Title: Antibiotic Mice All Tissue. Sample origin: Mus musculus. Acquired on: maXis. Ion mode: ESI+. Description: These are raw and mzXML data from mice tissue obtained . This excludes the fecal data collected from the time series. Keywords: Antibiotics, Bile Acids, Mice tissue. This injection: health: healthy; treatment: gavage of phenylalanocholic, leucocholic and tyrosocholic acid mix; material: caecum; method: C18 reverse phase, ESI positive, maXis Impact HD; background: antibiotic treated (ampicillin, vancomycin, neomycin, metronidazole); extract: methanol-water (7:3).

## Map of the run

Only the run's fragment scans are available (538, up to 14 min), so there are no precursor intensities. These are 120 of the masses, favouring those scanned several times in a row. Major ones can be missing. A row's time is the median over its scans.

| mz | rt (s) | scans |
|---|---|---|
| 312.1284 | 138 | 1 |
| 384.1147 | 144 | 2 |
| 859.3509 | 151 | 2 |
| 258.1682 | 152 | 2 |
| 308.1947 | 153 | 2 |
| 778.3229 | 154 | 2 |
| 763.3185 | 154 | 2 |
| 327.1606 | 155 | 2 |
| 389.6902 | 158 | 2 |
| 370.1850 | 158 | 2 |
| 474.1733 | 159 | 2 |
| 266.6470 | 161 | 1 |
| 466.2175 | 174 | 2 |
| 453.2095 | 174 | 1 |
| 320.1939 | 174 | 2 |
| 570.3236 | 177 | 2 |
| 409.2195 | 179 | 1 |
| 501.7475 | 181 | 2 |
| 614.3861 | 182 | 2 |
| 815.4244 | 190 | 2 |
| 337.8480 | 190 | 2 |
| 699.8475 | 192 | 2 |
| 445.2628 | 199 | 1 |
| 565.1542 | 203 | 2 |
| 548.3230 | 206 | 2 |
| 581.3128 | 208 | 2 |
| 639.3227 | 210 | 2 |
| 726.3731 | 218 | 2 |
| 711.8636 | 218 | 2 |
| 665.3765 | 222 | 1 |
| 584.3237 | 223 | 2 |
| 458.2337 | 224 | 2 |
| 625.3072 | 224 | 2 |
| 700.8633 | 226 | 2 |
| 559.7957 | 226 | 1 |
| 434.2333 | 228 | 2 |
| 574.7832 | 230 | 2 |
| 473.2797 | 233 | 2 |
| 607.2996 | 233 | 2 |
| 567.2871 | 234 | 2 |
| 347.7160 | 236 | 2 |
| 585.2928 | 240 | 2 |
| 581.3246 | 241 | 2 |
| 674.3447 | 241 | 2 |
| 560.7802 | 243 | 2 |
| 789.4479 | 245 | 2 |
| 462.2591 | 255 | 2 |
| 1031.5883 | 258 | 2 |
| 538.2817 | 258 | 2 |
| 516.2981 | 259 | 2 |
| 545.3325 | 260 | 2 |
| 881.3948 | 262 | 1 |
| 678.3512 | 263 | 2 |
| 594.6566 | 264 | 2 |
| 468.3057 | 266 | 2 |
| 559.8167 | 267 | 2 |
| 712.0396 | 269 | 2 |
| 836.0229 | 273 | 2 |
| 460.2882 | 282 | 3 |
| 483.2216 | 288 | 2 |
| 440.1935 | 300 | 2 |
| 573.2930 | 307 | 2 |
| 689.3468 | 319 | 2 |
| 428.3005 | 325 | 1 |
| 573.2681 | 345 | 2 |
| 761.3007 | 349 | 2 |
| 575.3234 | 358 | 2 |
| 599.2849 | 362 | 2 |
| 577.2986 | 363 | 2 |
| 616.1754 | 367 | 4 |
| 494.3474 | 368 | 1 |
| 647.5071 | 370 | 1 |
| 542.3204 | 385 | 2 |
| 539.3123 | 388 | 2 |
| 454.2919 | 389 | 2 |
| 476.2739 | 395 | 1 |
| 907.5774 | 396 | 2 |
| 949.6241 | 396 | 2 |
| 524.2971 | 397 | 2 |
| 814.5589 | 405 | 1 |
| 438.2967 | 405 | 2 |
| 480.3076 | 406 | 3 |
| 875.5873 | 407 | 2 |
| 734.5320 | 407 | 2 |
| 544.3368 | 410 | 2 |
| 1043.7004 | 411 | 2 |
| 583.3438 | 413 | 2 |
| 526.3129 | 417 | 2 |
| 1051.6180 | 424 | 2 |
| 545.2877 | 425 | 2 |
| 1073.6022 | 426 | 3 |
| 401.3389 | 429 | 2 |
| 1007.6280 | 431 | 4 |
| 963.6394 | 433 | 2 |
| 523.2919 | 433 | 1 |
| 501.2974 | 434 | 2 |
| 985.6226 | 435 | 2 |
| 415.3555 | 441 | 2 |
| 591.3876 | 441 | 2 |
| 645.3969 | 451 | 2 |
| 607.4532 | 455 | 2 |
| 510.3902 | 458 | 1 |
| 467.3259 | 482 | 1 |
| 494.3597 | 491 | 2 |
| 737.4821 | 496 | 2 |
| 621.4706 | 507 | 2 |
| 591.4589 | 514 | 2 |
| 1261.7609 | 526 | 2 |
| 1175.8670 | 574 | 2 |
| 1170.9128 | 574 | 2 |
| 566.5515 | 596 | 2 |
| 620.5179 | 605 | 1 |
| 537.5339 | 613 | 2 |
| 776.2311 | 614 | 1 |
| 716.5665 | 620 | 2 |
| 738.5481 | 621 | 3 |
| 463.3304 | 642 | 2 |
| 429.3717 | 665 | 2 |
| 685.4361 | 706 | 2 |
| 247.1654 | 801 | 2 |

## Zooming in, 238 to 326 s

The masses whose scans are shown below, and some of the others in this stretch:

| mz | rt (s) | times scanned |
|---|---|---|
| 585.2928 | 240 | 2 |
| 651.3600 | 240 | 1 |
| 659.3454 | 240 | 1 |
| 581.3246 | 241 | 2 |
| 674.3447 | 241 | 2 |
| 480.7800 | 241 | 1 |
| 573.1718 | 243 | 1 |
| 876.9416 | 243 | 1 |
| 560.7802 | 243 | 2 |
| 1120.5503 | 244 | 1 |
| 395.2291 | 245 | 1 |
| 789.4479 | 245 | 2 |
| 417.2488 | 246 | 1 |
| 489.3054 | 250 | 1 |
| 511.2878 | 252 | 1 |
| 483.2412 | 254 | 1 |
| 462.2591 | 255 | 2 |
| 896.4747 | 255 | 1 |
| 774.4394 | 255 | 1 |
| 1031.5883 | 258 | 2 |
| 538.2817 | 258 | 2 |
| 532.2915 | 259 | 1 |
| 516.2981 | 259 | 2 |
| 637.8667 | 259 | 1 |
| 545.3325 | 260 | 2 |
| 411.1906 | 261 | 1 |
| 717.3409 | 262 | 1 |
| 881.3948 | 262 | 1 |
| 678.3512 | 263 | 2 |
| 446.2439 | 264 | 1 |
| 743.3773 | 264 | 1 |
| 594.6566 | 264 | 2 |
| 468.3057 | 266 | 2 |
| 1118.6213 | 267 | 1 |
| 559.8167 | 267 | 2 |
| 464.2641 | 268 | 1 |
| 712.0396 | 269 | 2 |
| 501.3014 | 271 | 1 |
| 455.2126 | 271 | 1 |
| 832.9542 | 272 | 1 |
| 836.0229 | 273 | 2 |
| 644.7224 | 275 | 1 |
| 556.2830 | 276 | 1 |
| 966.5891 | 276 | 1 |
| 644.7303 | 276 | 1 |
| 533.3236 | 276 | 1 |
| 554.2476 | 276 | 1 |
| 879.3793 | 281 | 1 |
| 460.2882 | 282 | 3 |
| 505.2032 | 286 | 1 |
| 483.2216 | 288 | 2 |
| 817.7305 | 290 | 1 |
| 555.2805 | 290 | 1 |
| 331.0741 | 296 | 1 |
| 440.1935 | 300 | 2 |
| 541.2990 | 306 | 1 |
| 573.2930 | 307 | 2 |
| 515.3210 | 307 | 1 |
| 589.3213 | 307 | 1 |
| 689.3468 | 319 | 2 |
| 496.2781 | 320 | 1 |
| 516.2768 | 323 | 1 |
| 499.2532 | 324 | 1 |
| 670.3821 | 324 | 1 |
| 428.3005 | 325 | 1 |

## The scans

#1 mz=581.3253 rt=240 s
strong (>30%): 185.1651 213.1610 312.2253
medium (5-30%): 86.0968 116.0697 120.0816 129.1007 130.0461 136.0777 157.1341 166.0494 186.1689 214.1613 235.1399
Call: By mass alone: 116.0697 C5H10NO2+, 86.0968 C5H12N+.

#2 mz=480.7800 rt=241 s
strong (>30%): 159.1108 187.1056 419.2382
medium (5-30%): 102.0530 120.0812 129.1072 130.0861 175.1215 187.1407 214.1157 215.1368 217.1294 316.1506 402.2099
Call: By mass alone: 130.0861 C6H12NO2+.

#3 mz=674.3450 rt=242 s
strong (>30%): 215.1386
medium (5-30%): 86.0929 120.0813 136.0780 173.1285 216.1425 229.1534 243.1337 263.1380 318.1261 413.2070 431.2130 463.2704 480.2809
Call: Unassigned.

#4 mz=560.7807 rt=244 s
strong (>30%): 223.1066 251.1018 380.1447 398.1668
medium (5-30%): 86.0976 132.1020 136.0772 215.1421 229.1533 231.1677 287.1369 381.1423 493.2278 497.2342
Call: By mass alone: 132.1020 C6H14NO2+.

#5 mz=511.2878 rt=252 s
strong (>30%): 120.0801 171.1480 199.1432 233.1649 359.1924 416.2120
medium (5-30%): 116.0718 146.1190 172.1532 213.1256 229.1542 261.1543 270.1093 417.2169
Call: Ion C26H40N4NaO5+, likely [M+Na]+ of C26H40N4O5; structure open. This ion alone may not settle the call. (p = 0.91)

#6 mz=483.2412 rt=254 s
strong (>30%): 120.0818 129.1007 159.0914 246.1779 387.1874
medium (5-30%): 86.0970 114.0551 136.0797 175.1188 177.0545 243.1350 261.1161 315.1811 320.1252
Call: By mass alone: 159.0914 C10H11N2+, 114.0551 C5H8NO2+, 86.0970 C5H12N+.

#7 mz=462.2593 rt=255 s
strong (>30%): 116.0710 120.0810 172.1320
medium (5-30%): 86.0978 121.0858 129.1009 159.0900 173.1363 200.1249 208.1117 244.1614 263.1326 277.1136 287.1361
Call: Peaks explained: 208.1117 C15H14N+, 172.1320 C9H18NO2+, 116.0710 C5H10NO2+. Tentative composition C24H36N3O6+. (p = 0.89).
Candidates for C24H35N3O6 [M+H]+, with the chance of each: CC(C)CC(NC(=O)CC(C)O)C(=O)NC(Cc1ccccc1)C(=O)N1CCCC1C(=O)O (in silico) 12%; other 88%

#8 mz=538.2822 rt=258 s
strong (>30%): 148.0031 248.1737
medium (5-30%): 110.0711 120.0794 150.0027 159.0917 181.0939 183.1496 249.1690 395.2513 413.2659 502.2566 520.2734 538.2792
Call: Tentative composition C26H45NNaO7S+. (p = 0.76) Likely class: Steroids and steroid derivatives.

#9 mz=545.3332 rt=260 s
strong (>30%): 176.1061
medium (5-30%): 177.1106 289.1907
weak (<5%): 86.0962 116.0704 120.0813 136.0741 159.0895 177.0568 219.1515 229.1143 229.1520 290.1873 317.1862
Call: Fragment formulas: 289.1907 C17H25N2O2+, 176.1061 C11H14NO+. Ion C29H45N4O6+, likely [M+H]+ of C29H44N4O6; structure open. (p = 0.76)

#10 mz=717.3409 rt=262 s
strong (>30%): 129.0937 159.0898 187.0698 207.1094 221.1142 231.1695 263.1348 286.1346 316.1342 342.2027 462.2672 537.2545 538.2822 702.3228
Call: Not annotated.

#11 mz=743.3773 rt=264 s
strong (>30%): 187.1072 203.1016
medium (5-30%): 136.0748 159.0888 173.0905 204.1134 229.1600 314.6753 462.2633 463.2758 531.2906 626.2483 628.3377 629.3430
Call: Peaks explained: 626.2483 C33H33FN7O5+, 229.1600 C13H22FO2+, 187.1072 C8H15N2O3+. Ion C38H48FN10O5+; neutral C38H47FN10O5, RDBE 20; structure open.

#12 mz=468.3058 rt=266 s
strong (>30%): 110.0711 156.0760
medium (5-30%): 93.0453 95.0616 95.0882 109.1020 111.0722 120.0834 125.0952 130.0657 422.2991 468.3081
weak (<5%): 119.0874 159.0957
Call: Assigned product ions: 422.2991 C23H40N3O4+, 156.0760 C6H10N3O2+, 110.0711 C5H8N3+, 93.0453 C5H5N2+. Ion C24H42N3O6+, likely [M+H]+ of C24H41N3O6; structure open. (p = 0.88)

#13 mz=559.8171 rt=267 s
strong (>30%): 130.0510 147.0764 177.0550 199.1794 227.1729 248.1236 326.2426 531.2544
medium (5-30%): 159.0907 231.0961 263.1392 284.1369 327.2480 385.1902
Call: By mass alone: 159.0907 C10H11N2+, 147.0764 C5H11N2O3+.

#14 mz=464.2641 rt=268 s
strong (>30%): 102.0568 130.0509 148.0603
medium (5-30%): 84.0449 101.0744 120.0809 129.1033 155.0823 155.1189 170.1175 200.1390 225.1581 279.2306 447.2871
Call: Peaks explained: 279.2306 C18H31O2+, 170.1175 C9H16NO2+, 148.0603 C5H10NO4+, 84.0449 C4H6NO+. Tentative composition C25H38NO7+.

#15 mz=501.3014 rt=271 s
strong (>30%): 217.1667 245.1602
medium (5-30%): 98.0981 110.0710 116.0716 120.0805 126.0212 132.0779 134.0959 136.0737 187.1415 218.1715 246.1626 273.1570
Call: By mass alone: 134.0959 C9H12N+, 110.0710 C5H8N3+.

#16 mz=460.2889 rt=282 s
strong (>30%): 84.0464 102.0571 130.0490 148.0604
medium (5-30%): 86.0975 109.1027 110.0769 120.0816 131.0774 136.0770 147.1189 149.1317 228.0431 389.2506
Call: Assigned product ions: 389.2506 C20H37O7+, 149.1317 C11H17+, 148.0604 C5H10NO4+, 130.0490 C5H8NO3+. Tentative composition C23H42NO8+. (p = 0.80)

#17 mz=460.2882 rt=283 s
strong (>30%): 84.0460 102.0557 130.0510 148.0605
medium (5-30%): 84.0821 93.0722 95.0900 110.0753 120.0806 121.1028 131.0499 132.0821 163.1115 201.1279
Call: Tentative composition C23H42NO8+. A better scan would help confirm this.

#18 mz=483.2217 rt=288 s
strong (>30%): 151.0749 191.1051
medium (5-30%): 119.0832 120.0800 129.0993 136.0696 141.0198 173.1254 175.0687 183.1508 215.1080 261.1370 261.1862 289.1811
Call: Unknown.

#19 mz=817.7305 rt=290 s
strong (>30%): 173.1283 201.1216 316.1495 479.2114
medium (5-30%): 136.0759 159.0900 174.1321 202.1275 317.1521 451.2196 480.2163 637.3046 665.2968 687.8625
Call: By mass alone: 173.1283 C8H17N2O2+, 136.0759 C8H10NO+.

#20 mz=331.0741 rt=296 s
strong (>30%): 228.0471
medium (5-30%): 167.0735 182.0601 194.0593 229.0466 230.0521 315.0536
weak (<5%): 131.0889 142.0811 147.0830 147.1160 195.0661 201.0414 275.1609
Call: Assigned product ions: 228.0471 C13H10NOS+, 182.0601 C12H8NO+. Tentative composition C16H15N2O4S+. (p = 0.64)

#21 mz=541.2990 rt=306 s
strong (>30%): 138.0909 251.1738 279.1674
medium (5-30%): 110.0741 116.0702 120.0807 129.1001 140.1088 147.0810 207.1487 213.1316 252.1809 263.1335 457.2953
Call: Tentative composition C29H41N4O6+. A better scan would help confirm this. (p = 0.70)

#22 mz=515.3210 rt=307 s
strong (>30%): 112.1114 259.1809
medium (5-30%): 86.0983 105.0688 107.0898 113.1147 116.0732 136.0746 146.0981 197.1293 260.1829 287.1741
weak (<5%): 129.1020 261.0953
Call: Peaks explained: 287.1741 C17H23N2O2+, 259.1809 C16H23N2O+, 136.0746 C8H10NO+, 129.1020 C6H13N2O+, 112.1114 C7H14N+, 105.0688 C8H9+. Ion C28H43N4O5+, likely [M+H]+ of C28H42N4O5; structure open. (p = 0.79)

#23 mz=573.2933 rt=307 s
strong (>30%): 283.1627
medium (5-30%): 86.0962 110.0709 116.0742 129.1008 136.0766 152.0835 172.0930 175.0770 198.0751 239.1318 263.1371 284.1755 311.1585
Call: By mass alone: 110.0709 C5H8N3+, 86.0962 C5H12N+.

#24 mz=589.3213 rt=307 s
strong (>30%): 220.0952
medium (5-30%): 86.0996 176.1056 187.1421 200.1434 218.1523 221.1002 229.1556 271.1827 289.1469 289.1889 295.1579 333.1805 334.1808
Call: Tentative composition C30H45N4O8+. The call may need more than this one scan. (p = 0.64).
Candidates for C15H22N2O4 [2M+H]+, with the chance of each: H-Tyr-Leu-OH, CC(C)CC(NC(=O)C(N)Cc1ccc(O)cc1)C(=O)O 18%; H-Tyr-Ile-OH, CCC(C)C(NC(=O)C(N)Cc1ccc(O)cc1)C(=O)O 15%; other 67%

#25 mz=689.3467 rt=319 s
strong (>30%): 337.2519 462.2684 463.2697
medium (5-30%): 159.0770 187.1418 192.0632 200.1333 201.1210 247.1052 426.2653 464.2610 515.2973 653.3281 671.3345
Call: Unassigned.

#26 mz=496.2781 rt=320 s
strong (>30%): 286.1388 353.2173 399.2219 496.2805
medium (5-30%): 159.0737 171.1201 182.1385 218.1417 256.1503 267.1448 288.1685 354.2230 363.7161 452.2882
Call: Mass differences fit CO2 to 452.2882.

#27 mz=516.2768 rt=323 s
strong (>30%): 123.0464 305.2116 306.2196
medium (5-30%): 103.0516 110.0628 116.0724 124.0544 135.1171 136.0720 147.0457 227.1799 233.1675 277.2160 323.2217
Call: By mass alone: 135.1171 C10H15+.

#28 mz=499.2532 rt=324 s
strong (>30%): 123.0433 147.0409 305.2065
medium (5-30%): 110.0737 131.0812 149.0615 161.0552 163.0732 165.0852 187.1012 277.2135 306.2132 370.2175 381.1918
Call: By mass alone: 131.0812 C5H11N2O2+.

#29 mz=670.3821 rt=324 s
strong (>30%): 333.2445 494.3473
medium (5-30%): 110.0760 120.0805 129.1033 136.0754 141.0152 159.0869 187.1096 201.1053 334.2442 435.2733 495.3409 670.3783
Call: Tentative composition C34H56NO12+. A better scan would help confirm this. (p = 0.70).
Candidates for C34H55NO12 [M+H]+, with the chance of each: C[N+](C)(C)CC(CC(=O)[O-])OC(=O)CCCCCCCCCCCCCCc1cc(O)cc(OC2OC(C(=O)O)C(O)C(O)C2O)c1 (in silico) 14%; other 86%

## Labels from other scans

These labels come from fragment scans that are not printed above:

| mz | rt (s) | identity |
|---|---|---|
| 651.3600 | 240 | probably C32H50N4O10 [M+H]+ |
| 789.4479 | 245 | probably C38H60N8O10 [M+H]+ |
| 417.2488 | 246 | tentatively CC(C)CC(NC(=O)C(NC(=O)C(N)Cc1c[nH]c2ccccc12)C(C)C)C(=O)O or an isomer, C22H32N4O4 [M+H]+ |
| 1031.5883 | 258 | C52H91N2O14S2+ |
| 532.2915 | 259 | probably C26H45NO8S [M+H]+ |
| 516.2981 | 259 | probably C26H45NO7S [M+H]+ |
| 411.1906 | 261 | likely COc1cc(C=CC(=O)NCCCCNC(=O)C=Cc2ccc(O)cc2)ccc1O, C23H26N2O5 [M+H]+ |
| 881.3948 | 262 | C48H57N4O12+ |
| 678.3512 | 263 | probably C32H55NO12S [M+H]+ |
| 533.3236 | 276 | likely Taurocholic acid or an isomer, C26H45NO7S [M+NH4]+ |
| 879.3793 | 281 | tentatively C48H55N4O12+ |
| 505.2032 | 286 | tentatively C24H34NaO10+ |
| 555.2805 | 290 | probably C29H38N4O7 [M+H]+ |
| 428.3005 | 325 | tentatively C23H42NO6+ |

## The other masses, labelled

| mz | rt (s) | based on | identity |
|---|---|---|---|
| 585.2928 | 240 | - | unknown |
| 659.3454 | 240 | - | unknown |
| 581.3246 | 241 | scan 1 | unknown |
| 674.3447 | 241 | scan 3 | unknown |
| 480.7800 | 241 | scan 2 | unknown |
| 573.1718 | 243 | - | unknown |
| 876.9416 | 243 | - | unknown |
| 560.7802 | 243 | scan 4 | unknown |
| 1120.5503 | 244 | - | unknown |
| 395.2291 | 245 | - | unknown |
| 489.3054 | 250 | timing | probably [M+H]+ of the molecule that gives 511.2878 (C26H40N4O5) |
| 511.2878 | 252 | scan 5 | probably C26H40N4O5 [M+Na]+ |
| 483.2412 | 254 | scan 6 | unknown |
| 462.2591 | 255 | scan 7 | tentatively C24H36N3O6+ |
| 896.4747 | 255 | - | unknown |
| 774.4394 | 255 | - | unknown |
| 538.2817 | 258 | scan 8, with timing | probably [M+Na]+ of the molecule that gives 516.2981 (C26H45NO7S) |
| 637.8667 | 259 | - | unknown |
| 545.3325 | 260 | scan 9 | probably C29H44N4O6 [M+H]+ |
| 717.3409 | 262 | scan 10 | unknown |
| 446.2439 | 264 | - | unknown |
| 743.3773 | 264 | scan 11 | C38H48FN10O5+ |
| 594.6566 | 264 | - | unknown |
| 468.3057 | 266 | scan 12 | probably C24H41N3O6 [M+H]+ |
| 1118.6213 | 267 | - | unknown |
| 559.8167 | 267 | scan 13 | unknown |
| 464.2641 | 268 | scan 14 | tentatively C25H38NO7+ |
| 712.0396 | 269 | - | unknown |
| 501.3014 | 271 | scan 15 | unknown |
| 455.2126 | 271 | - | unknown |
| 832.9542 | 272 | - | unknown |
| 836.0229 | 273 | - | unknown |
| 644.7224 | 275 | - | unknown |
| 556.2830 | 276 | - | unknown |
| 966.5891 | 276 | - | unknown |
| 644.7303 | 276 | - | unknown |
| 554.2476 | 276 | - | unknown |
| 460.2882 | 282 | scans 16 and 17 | tentatively C23H42NO8+ |
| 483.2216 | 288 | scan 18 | unknown |
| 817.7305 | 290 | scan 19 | unknown |
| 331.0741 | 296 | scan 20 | tentatively C16H15N2O4S+ |
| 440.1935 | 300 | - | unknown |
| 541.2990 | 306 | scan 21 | tentatively C29H41N4O6+ |
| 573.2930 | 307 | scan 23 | unknown |
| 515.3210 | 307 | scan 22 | probably C28H42N4O5 [M+H]+ |
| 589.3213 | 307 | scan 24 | tentatively C30H45N4O8+ |
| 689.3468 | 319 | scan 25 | unknown |
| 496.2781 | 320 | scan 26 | unknown |
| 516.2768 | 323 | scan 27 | unknown |
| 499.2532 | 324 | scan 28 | unknown |
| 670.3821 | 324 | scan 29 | tentatively C34H56NO12+ |

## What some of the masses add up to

- At 252 s, 2 masses probably come from one molecule, C26H40N4O5: 511.2878 [M+Na]+ and 489.3054 [M+H]+.
- At 259 s, 2 masses probably come from one molecule, C26H45NO7S: 516.2981 [M+H]+ and 538.2817 [M+Na]+.